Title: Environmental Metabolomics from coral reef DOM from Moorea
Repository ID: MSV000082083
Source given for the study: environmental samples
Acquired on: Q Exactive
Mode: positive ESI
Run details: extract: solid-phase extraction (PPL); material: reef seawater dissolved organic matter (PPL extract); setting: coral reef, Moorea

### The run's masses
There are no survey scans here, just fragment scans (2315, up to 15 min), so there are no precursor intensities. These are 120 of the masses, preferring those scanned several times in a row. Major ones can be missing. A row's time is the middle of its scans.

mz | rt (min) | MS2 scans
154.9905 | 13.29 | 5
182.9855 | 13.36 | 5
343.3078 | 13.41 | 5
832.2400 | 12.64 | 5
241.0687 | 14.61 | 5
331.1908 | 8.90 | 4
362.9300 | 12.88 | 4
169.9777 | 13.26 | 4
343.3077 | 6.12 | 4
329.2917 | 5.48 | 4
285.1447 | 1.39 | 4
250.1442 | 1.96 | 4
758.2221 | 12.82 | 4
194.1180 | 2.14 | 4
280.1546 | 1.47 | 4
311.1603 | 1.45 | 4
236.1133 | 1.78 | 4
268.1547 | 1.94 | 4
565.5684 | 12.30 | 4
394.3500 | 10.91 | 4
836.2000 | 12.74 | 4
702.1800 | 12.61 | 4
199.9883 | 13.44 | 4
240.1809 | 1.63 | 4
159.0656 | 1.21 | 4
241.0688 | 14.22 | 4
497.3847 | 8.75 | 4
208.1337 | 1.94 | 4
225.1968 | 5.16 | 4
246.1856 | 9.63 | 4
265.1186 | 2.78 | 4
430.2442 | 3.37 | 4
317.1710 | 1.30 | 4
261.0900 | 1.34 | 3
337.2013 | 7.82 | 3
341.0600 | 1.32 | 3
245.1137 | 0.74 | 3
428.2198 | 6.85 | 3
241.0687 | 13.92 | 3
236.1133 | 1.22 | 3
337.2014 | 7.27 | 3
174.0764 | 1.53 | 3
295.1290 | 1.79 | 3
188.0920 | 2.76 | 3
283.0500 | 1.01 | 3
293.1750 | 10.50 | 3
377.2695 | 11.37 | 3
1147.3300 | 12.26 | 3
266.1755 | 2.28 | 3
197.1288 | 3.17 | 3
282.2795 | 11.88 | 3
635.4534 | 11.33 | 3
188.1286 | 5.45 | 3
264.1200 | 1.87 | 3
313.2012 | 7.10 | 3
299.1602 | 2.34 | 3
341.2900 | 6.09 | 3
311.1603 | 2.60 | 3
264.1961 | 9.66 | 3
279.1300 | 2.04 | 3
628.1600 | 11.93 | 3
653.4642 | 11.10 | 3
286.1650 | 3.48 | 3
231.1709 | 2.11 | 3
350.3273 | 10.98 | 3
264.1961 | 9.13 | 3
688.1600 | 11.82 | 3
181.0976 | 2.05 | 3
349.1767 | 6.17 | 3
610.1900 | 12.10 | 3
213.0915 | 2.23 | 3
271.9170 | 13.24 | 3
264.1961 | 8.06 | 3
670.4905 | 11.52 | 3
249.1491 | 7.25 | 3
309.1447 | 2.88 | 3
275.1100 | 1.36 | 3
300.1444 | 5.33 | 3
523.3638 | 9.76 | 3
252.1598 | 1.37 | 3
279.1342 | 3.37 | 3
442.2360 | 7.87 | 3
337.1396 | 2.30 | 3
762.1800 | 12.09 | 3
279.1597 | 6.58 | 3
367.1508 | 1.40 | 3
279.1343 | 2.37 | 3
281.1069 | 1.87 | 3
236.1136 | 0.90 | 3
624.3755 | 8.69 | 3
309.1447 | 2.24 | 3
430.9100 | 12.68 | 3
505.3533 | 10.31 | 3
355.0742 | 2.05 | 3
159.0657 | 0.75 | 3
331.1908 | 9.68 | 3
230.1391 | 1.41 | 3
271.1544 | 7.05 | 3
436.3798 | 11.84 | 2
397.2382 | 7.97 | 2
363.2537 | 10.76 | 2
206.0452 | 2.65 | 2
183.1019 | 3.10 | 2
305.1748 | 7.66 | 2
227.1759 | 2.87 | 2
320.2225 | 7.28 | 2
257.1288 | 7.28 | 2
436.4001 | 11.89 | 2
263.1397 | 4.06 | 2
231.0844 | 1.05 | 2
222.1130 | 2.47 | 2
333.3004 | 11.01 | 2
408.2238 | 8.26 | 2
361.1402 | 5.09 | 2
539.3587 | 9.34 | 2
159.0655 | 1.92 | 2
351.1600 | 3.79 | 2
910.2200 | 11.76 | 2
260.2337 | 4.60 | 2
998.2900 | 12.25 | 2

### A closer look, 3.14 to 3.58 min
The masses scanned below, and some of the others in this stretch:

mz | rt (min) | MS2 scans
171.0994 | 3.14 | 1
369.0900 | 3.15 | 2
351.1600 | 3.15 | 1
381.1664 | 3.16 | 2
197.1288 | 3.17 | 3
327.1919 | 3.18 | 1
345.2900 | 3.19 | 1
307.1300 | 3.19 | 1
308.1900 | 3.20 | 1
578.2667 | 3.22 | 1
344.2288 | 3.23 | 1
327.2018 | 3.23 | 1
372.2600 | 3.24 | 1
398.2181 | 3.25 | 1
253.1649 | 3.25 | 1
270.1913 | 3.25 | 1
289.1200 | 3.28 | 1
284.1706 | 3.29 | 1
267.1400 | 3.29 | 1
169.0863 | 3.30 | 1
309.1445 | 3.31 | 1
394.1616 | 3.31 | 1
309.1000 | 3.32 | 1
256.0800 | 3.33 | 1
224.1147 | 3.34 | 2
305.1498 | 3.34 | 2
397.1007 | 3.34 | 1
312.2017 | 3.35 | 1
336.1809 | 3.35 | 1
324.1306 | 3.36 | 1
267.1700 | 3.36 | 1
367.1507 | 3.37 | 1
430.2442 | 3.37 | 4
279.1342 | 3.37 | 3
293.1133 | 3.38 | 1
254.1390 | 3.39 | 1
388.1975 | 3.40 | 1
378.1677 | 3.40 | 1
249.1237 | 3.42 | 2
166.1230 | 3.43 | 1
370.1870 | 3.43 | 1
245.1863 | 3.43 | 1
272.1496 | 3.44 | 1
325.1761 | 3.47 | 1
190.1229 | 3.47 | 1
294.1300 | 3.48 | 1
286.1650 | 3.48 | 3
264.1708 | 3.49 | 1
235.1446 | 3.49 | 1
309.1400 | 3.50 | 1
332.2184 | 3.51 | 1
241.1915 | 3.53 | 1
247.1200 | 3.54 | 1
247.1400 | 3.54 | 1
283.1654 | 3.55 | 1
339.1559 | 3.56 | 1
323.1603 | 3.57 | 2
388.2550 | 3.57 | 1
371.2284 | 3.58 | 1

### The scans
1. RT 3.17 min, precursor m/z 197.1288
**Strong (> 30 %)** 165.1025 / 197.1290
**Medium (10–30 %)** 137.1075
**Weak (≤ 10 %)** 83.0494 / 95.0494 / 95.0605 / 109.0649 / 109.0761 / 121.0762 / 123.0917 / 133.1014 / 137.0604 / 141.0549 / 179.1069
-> Ion formula C10H17N2O2+; adduct and structure open. (p = 1.00).
Assigned peaks:
197.1290 = C10H17N2O2+ precursor
165.1025 = C9H13N2O+
137.1075 = C8H13N2+
121.0762 = C7H9N2+
95.0605 = C5H7N2+

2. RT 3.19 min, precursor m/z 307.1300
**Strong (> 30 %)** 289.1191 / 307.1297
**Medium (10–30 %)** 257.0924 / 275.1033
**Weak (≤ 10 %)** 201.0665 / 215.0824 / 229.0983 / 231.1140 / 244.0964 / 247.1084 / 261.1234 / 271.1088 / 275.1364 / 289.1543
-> Ion formula C15H19N2O5+; adduct and structure open. (p = 1.00).
Assigned peaks:
307.1297 = C15H19N2O5+ precursor
289.1191 = C15H17N2O4+
275.1033 = C14H15N2O4+
271.1088 = C15H15N2O3+
261.1234 = C14H17N2O3+
257.0924 = C14H13N2O3+
247.1084 = C13H15N2O3+
244.0964 = C14H14NO3+
231.1140 = C13H15N2O2+
229.0983 = C13H13N2O2+
215.0824 = C12H11N2O2+
201.0665 = C11H9N2O2+

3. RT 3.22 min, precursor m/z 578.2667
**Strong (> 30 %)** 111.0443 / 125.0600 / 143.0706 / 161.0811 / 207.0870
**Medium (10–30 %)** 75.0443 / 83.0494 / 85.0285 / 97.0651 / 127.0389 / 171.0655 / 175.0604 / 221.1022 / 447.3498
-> Best ion formula, uncertain: C22H44NO16+. (p = 0.53).
Assigned peaks:
221.1022 = C9H17O6+
207.0870 = C8H15O6+
175.0604 = C7H11O5+
171.0655 = C8H11O4+
161.0811 = C7H13O4+
143.0706 = C7H11O3+
127.0389 = C6H7O3+
125.0600 = C7H9O2+
111.0443 = C6H7O2+
97.0651 = C6H9O+
85.0285 = C4H5O2+
83.0494 = C5H7O+
75.0443 = C3H7O2+

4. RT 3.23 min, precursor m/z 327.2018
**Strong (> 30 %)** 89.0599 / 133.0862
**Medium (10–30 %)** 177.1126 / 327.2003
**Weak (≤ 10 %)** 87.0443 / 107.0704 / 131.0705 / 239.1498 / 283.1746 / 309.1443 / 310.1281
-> Best structure, with high confidence: heptaethylene glycol, OCCOCCOCCOCCOCCOCCOCCO (C14H30O8, [M+H]+). (p = 0.98). Likely class: Organooxygen compounds.
Assigned peaks:
327.2003 = C14H31O8+ precursor
177.1126 = C8H17O4+ (piece *CCOCCOCCOCCO)
133.0862 = C6H13O3+ (piece *CCOCCOCCO)
89.0599 = C4H9O2+ (piece *CCOCCO)
Chance of each structure for C14H30O8 [M+H]+:
heptaethylene glycol, OCCOCCOCCOCCOCCOCCOCCO: 0.98
not listed: 0.02

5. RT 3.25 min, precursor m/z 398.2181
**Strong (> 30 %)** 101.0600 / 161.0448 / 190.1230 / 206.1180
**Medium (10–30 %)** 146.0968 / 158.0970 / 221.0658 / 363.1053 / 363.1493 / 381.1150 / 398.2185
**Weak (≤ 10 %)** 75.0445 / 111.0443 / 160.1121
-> Best ion formula, uncertain: C20H32NO7+. (p = 0.59).
Assigned peaks:
398.2185 = C20H32NO7+ precursor
221.0658 = C8H13O7+
206.1180 = C12H16NO2+
190.1230 = C12H16NO+
161.0448 = C6H9O5+
160.1121 = C11H14N+
158.0970 = C11H12N+
146.0968 = C10H12N+
111.0443 = C6H7O2+
101.0600 = C5H9O2+
75.0445 = C3H7O2+

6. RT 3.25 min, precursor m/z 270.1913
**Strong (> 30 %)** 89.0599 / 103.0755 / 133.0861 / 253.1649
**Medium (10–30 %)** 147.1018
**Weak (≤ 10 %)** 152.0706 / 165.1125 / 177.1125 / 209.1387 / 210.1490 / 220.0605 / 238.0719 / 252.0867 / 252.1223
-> Best structure, with high confidence: 2,5,8,11,14-Pentaoxahexadecan-16-ol, COCCOCCOCCOCCOCCO (C11H24O6, [M+NH4]+). (p = 0.95).
Assigned peaks:
253.1649 = C11H25O6+
177.1125 = C8H17O4+
147.1018 = C7H15O3+ (piece *CCOCCOCCOC)
133.0861 = C6H13O3+
103.0755 = C5H11O2+ (piece *CCOCCOC)
89.0599 = C4H9O2+
Chance of each structure for C11H24O6 [M+NH4]+:
2,5,8,11,14-Pentaoxahexadecan-16-ol, COCCOCCOCCOCCOCCO: 0.95
not listed: 0.05

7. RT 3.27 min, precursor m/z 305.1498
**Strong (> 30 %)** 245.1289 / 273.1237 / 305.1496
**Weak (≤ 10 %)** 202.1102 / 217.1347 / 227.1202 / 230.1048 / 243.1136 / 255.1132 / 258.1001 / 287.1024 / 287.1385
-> Ion formula C16H21N2O4+; adduct and structure open. (p = 1.00).
Assigned peaks:
305.1496 = C16H21N2O4+ precursor
273.1237 = C15H17N2O3+
255.1132 = C15H15N2O2+
245.1289 = C14H17N2O2+

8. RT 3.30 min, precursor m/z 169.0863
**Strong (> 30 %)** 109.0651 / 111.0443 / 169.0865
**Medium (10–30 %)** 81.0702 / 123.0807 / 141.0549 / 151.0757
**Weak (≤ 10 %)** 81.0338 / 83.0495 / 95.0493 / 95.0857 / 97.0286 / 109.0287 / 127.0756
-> Ion C9H13O3+, likely [M+H]+ of C9H12O3; structure open. (p = 0.85).
Assigned peaks:
169.0865 = C9H13O3+ precursor
151.0757 = C9H11O2+
141.0549 = C7H9O3+
123.0807 = C8H11O+
111.0443 = C6H7O2+
109.0651 = C7H9O+
109.0287 = C6H5O2+
97.0286 = C5H5O2+
95.0493 = C6H7O+
83.0495 = C5H7O+
81.0702 = C6H9+
81.0338 = C5H5O+

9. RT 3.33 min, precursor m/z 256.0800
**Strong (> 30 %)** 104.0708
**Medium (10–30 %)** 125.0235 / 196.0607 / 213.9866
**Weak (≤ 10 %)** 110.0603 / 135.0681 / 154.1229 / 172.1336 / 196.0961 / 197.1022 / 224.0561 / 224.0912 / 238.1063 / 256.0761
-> By mass alone: 125.0235 C6H5O3+, 104.0708 C4H10NO2+.

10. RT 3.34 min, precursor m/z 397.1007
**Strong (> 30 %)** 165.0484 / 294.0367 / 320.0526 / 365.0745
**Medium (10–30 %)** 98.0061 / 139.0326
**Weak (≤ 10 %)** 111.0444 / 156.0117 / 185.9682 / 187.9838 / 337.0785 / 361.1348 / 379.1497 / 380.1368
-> Best ion formula, uncertain: C16H21N4O4S2+. (p = 0.57).
Assigned peaks:
365.0745 = C15H17N4O3S2+
337.0785 = C14H17N4O2S2+
320.0526 = C14H14N3O2S2+
294.0367 = C12H12N3O2S2+
185.9682 = C6H4NO2S2+
165.0484 = C8H9N2S+
139.0326 = C6H7N2S+
98.0061 = C4H4NS+

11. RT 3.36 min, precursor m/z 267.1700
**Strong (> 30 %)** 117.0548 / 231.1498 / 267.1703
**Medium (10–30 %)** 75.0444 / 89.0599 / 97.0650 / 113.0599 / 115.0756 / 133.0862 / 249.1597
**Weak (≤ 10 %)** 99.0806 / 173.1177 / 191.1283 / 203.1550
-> Ion formula C14H23N2O3+; adduct and structure open. (p = 1.00).
Assigned peaks:
267.1703 = C14H23N2O3+ precursor
249.1597 = C14H21N2O2+
231.1498 = C14H19N2O+
203.1550 = C13H19N2+
173.1177 = C9H17O3+
117.0548 = C5H9O3+
115.0756 = C6H11O2+
113.0599 = C6H9O2+
99.0806 = C6H11O+
97.0650 = C6H9O+
75.0444 = C3H7O2+

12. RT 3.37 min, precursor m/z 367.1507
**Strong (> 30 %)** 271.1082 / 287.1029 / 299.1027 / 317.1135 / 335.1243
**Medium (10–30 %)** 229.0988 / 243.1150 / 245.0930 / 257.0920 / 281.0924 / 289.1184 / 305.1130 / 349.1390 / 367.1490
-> Ion C17H23N2O7+, likely [M+H]+ of C17H22N2O7; structure open. (p = 0.96).
Assigned peaks:
367.1490 = C17H23N2O7+ precursor
335.1243 = C16H19N2O6+
317.1135 = C16H17N2O5+
305.1130 = C15H17N2O5+
299.1027 = C16H15N2O4+
289.1184 = C15H17N2O4+
287.1029 = C15H15N2O4+
281.0924 = C16H13N2O3+
271.1082 = C15H15N2O3+
257.0920 = C14H13N2O3+
245.0930 = C13H13N2O3+

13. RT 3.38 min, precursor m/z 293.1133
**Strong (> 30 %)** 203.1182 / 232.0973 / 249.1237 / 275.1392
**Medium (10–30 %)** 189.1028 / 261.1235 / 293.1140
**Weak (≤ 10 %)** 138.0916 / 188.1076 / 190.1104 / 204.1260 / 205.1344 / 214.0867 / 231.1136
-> Best ion formula, uncertain: C14H17N2O5+. Possibly formed in the source. (p = 0.73).
Assigned peaks:
293.1140 = C14H17N2O5+ precursor
249.1237 = C13H17N2O3+
232.0973 = C13H14NO3+
231.1136 = C13H15N2O2+
214.0867 = C13H12NO2+
205.1344 = C12H17N2O+
203.1182 = C12H15N2O+
189.1028 = C11H13N2O+
188.1076 = C12H14NO+
138.0916 = C8H12NO+

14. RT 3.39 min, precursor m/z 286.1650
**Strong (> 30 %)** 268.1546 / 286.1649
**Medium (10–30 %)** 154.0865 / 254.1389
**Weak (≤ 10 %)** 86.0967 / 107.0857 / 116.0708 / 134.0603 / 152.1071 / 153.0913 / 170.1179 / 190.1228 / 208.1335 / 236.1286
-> Ion formula C14H24NO5+; adduct and structure open. (p = 1.00).
Assigned peaks:
286.1649 = C14H24NO5+ precursor
268.1546 = C14H22NO4+
254.1389 = C13H20NO4+
236.1286 = C13H18NO3+
208.1335 = C12H18NO2+
190.1228 = C12H16NO+
170.1179 = C9H16NO2+
154.0865 = C8H12NO2+
153.0913 = C9H13O2+
152.1071 = C9H14NO+
134.0603 = C8H8NO+
116.0708 = C5H10NO2+
107.0857 = C8H11+
86.0967 = C5H12N+

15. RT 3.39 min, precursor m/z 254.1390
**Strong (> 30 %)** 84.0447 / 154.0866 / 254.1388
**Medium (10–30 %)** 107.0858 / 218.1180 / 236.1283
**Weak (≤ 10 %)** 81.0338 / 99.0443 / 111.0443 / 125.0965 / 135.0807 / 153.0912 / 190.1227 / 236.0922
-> Ion formula C13H20NO4+; adduct and structure open. (p = 0.99).
Assigned peaks:
254.1388 = C13H20NO4+ precursor
236.1283 = C13H18NO3+
218.1180 = C13H16NO2+
190.1227 = C12H16NO+
154.0866 = C8H12NO2+
153.0912 = C9H13O2+
135.0807 = C9H11O+
125.0965 = C8H13O+
111.0443 = C6H7O2+
107.0858 = C8H11+
99.0443 = C5H7O2+
84.0447 = C4H6NO+
81.0338 = C5H5O+

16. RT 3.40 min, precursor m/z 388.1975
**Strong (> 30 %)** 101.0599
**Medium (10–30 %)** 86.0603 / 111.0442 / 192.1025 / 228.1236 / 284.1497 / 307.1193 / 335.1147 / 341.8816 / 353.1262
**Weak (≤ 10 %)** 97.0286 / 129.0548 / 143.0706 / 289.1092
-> By mass alone: 143.0706 C7H11O3+, 129.0548 C6H9O3+, 111.0442 C6H7O2+, 101.0599 C5H9O2+, 97.0286 C5H5O2+, 86.0603 C4H8NO+. Tentative formulas, best first: C18H30NO8+ 0.36.

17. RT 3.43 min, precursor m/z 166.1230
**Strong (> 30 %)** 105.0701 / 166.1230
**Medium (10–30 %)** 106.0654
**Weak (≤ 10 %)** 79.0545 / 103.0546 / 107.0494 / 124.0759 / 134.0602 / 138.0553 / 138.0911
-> Ion formula C10H16NO+; adduct and structure open. (p = 0.99). Likely class: Benzene and substituted derivatives.
Assigned peaks:
166.1230 = C10H16NO+ precursor
106.0654 = C7H8N+
105.0701 = C8H9+

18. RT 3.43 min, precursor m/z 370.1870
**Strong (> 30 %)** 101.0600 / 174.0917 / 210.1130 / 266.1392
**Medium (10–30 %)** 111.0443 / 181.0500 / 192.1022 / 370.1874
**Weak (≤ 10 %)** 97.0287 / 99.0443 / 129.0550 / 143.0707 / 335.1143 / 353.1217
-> Best ion formula, uncertain: C18H28NO7+. (p = 0.82).
Assigned peaks:
370.1874 = C18H28NO7+ precursor
266.1392 = C14H20NO4+
210.1130 = C11H16NO3+
192.1022 = C11H14NO2+
181.0500 = C9H9O4+
174.0917 = C11H12NO+
143.0707 = C7H11O3+
129.0550 = C6H9O3+
111.0443 = C6H7O2+
101.0600 = C5H9O2+
99.0443 = C5H7O2+
97.0287 = C5H5O2+

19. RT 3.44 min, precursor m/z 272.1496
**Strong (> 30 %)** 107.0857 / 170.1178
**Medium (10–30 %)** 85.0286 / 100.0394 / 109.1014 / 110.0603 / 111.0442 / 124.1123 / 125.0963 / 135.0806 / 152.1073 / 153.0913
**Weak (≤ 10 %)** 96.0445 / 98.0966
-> Ion formula C13H22NO5+; adduct and structure open. (p = 0.98).
Assigned peaks:
170.1178 = C9H16NO2+
153.0913 = C9H13O2+
152.1073 = C9H14NO+
135.0806 = C9H11O+
125.0963 = C8H13O+
124.1123 = C8H14N+
111.0442 = C6H7O2+
110.0603 = C6H8NO+
109.1014 = C8H13+
107.0857 = C8H11+
100.0394 = C4H6NO2+
98.0966 = C6H12N+
96.0445 = C5H6NO+
85.0286 = C4H5O2+

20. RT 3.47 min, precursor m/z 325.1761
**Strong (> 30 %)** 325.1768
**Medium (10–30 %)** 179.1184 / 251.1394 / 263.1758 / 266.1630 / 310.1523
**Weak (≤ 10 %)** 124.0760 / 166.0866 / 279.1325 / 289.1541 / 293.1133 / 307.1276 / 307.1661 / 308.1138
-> Best ion formula, uncertain: C16H25N2O5+. This scan alone may not settle the call. (p = 0.89).
Assigned peaks:
325.1768 = C16H25N2O5+ precursor
310.1523 = C15H22N2O5+•
307.1661 = C16H23N2O4+
266.1630 = C14H22N2O3+•
263.1758 = C15H23N2O2+
251.1394 = C13H19N2O3+
179.1184 = C10H15N2O+
166.0866 = C9H12NO2+
124.0760 = C7H10NO+

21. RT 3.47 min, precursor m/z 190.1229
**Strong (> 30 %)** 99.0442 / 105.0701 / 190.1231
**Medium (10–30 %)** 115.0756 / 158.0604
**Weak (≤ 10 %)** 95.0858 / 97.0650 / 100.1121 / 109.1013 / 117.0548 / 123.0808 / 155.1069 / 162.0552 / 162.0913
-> Best ion formula, uncertain: C12H16NO+.

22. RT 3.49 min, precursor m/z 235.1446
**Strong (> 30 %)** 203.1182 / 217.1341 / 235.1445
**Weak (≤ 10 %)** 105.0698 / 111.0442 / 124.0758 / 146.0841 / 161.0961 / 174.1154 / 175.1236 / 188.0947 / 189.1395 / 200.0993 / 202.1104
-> Ion C13H19N2O2+, likely [M+H]+ of C13H18N2O2; structure open. (p = 0.72).
Assigned peaks:
235.1445 = C13H19N2O2+ precursor
217.1341 = C13H17N2O+
203.1182 = C12H15N2O+
189.1395 = C12H17N2+
175.1236 = C11H15N2+

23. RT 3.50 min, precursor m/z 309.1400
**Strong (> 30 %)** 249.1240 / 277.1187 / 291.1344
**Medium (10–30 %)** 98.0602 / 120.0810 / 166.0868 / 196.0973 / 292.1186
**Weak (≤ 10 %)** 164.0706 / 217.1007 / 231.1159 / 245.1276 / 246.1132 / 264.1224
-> Likely metal adduct ion. (p = 0.57)

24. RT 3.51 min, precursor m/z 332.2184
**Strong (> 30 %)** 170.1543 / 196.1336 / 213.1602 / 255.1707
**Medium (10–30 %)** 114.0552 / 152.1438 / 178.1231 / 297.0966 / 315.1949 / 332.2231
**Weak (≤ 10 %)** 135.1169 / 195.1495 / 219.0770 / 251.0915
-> Ion C15H30N3O5+, likely [M+H]+ of C15H29N3O5; structure open. This scan alone may not settle the call. (p = 0.88).
Assigned peaks:
255.1707 = C13H23N2O3+
213.1602 = C11H21N2O2+
196.1336 = C11H18NO2+
195.1495 = C11H19N2O+
178.1231 = C11H16NO+
170.1543 = C10H20NO+
152.1438 = C10H18N+
135.1169 = C10H15+
114.0552 = C5H8NO2+
Chance of each structure for C15H29N3O5 [M+H]+:
Thr-Val-Leu, CC(C)CC(NC(=O)C(NC(=O)C(N)C(C)O)C(C)C)C(=O)O: 0.17
Thr-Val-Ile, CCC(C)C(NC(=O)C(NC(=O)C(N)C(C)O)C(C)C)C(=O)O: 0.07
not listed: 0.76

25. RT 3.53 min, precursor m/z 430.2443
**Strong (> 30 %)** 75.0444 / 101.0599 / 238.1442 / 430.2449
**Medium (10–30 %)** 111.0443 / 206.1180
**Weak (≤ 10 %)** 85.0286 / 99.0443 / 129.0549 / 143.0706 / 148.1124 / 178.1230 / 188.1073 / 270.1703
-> Best ion formula, uncertain: C21H36NO8+. (p = 0.75).
Assigned peaks:
430.2449 = C21H36NO8+ precursor
270.1703 = C14H24NO4+
238.1442 = C13H20NO3+
206.1180 = C12H16NO2+
188.1073 = C12H14NO+
178.1230 = C11H16NO+
148.1124 = C10H14N+
143.0706 = C7H11O3+
129.0549 = C6H9O3+
111.0443 = C6H7O2+
101.0599 = C5H9O2+
99.0443 = C5H7O2+
85.0286 = C4H5O2+
75.0444 = C3H7O2+

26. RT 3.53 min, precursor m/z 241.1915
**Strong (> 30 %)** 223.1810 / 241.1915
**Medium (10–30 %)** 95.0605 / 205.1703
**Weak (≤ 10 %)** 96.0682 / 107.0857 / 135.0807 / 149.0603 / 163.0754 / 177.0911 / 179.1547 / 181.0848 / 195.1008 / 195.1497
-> Ion C13H25N2O2+, likely [M+H]+ of C13H24N2O2; structure open. (p = 0.96).
Assigned peaks:
241.1915 = C13H25N2O2+ precursor
223.1810 = C13H23N2O+
205.1703 = C13H21N2+
195.1497 = C11H19N2O+
179.1547 = C11H19N2+
95.0605 = C5H7N2+

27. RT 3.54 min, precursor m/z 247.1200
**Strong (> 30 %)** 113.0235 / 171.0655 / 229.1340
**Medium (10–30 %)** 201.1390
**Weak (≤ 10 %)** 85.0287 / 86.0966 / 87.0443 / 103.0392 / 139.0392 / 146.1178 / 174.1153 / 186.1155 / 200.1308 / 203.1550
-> By mass alone: 85.0287 C4H5O2+.

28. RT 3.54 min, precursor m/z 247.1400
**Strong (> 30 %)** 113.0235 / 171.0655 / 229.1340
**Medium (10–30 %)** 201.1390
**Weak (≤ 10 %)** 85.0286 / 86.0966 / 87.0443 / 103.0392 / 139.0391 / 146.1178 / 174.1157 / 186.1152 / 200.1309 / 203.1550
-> By mass alone: 85.0286 C4H5O2+.

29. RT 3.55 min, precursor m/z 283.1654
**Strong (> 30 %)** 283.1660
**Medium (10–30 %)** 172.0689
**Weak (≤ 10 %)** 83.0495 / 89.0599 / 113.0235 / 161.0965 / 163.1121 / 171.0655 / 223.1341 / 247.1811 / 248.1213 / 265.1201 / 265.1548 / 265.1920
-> Best ion formula, uncertain: C14H23N2O4+. Another ion of the same compound would help confirm this. (p = 0.65).
Assigned peaks:
283.1660 = C14H23N2O4+ precursor
265.1548 = C14H21N2O3+
223.1341 = C13H19O3+
171.0655 = C8H11O4+
163.1121 = C11H15O+
161.0965 = C11H13O+
113.0235 = C5H5O3+
83.0495 = C5H7O+

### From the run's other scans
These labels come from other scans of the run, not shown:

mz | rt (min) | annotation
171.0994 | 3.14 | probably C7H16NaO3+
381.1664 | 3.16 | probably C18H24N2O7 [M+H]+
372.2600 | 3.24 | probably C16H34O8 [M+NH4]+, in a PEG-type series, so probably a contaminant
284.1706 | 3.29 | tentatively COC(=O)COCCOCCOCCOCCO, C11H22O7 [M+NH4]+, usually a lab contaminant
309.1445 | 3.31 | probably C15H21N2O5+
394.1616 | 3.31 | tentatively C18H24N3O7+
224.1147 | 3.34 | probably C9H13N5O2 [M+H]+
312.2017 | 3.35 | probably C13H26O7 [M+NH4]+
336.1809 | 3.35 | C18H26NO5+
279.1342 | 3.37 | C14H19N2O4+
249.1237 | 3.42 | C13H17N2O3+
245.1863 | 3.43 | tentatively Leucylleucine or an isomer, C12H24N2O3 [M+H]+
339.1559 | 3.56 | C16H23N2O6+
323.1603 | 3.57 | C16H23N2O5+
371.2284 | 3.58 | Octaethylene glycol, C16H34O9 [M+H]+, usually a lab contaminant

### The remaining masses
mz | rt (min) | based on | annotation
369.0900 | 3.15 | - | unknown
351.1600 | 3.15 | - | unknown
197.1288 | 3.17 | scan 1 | C10H17N2O2+
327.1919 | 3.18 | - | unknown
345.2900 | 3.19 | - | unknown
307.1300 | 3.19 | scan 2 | C15H19N2O5+
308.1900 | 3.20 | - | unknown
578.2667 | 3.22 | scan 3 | tentatively C22H44NO16+
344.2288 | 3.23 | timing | probably [M+NH4]+ of the molecule that gives 327.2018 (heptaethylene glycol), usually a lab contaminant
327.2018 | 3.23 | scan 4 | heptaethylene glycol, C14H30O8 [M+H]+, usually a lab contaminant
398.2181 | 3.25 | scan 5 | tentatively C20H32NO7+
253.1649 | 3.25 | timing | probably [M+H]+ of the molecule that gives 270.1913 (2,5,8,11,14-Pentaoxahexadecan-16-ol), usually a lab contaminant
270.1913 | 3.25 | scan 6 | 2,5,8,11,14-Pentaoxahexadecan-16-ol, C11H24O6 [M+NH4]+, usually a lab contaminant
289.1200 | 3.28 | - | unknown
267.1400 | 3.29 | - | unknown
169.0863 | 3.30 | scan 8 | probably C9H12O3 [M+H]+
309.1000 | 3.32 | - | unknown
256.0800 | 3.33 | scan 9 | unknown
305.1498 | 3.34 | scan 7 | C16H21N2O4+
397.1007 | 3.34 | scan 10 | tentatively C16H21N4O4S2+
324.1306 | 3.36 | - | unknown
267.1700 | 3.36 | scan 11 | C14H23N2O3+
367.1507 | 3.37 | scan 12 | probably C17H22N2O7 [M+H]+
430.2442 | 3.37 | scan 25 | tentatively C21H36NO8+
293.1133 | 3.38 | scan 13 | tentatively C14H17N2O5+
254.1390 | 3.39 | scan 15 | C13H20NO4+
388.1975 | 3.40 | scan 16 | unknown
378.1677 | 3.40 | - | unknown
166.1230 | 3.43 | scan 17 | C10H16NO+
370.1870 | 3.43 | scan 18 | tentatively C18H28NO7+
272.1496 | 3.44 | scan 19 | C13H22NO5+
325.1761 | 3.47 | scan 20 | tentatively C16H25N2O5+
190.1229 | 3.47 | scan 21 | tentatively C12H16NO+
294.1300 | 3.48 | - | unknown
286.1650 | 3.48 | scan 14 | C14H24NO5+
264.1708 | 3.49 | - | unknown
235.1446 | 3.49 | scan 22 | probably C13H18N2O2 [M+H]+
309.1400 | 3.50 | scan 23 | probably a metal adduct ion
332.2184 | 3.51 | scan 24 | probably C15H29N3O5 [M+H]+
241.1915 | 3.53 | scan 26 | probably C13H24N2O2 [M+H]+
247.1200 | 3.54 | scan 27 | unknown
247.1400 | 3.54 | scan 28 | unknown
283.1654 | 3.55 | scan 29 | tentatively C14H23N2O4+
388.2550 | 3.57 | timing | probably [M+NH4]+ of the molecule that gives 371.2284 (Octaethylene glycol), usually a lab contaminant

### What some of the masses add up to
- At 3.23 min, 2 masses probably come from one molecule, heptaethylene glycol (C14H30O8), usually a lab contaminant: 327.2018 [M+H]+ and 344.2288 [M+NH4]+.
- At 3.25 min, 2 masses probably come from one molecule, 2,5,8,11,14-Pentaoxahexadecan-16-ol (C11H24O6), usually a lab contaminant: 270.1913 [M+NH4]+ and 253.1649 [M+H]+.
- At 3.58 min, 2 masses probably come from one molecule, Octaethylene glycol (C16H34O9), usually a lab contaminant: 371.2284 [M+H]+ and 388.2550 [M+NH4]+.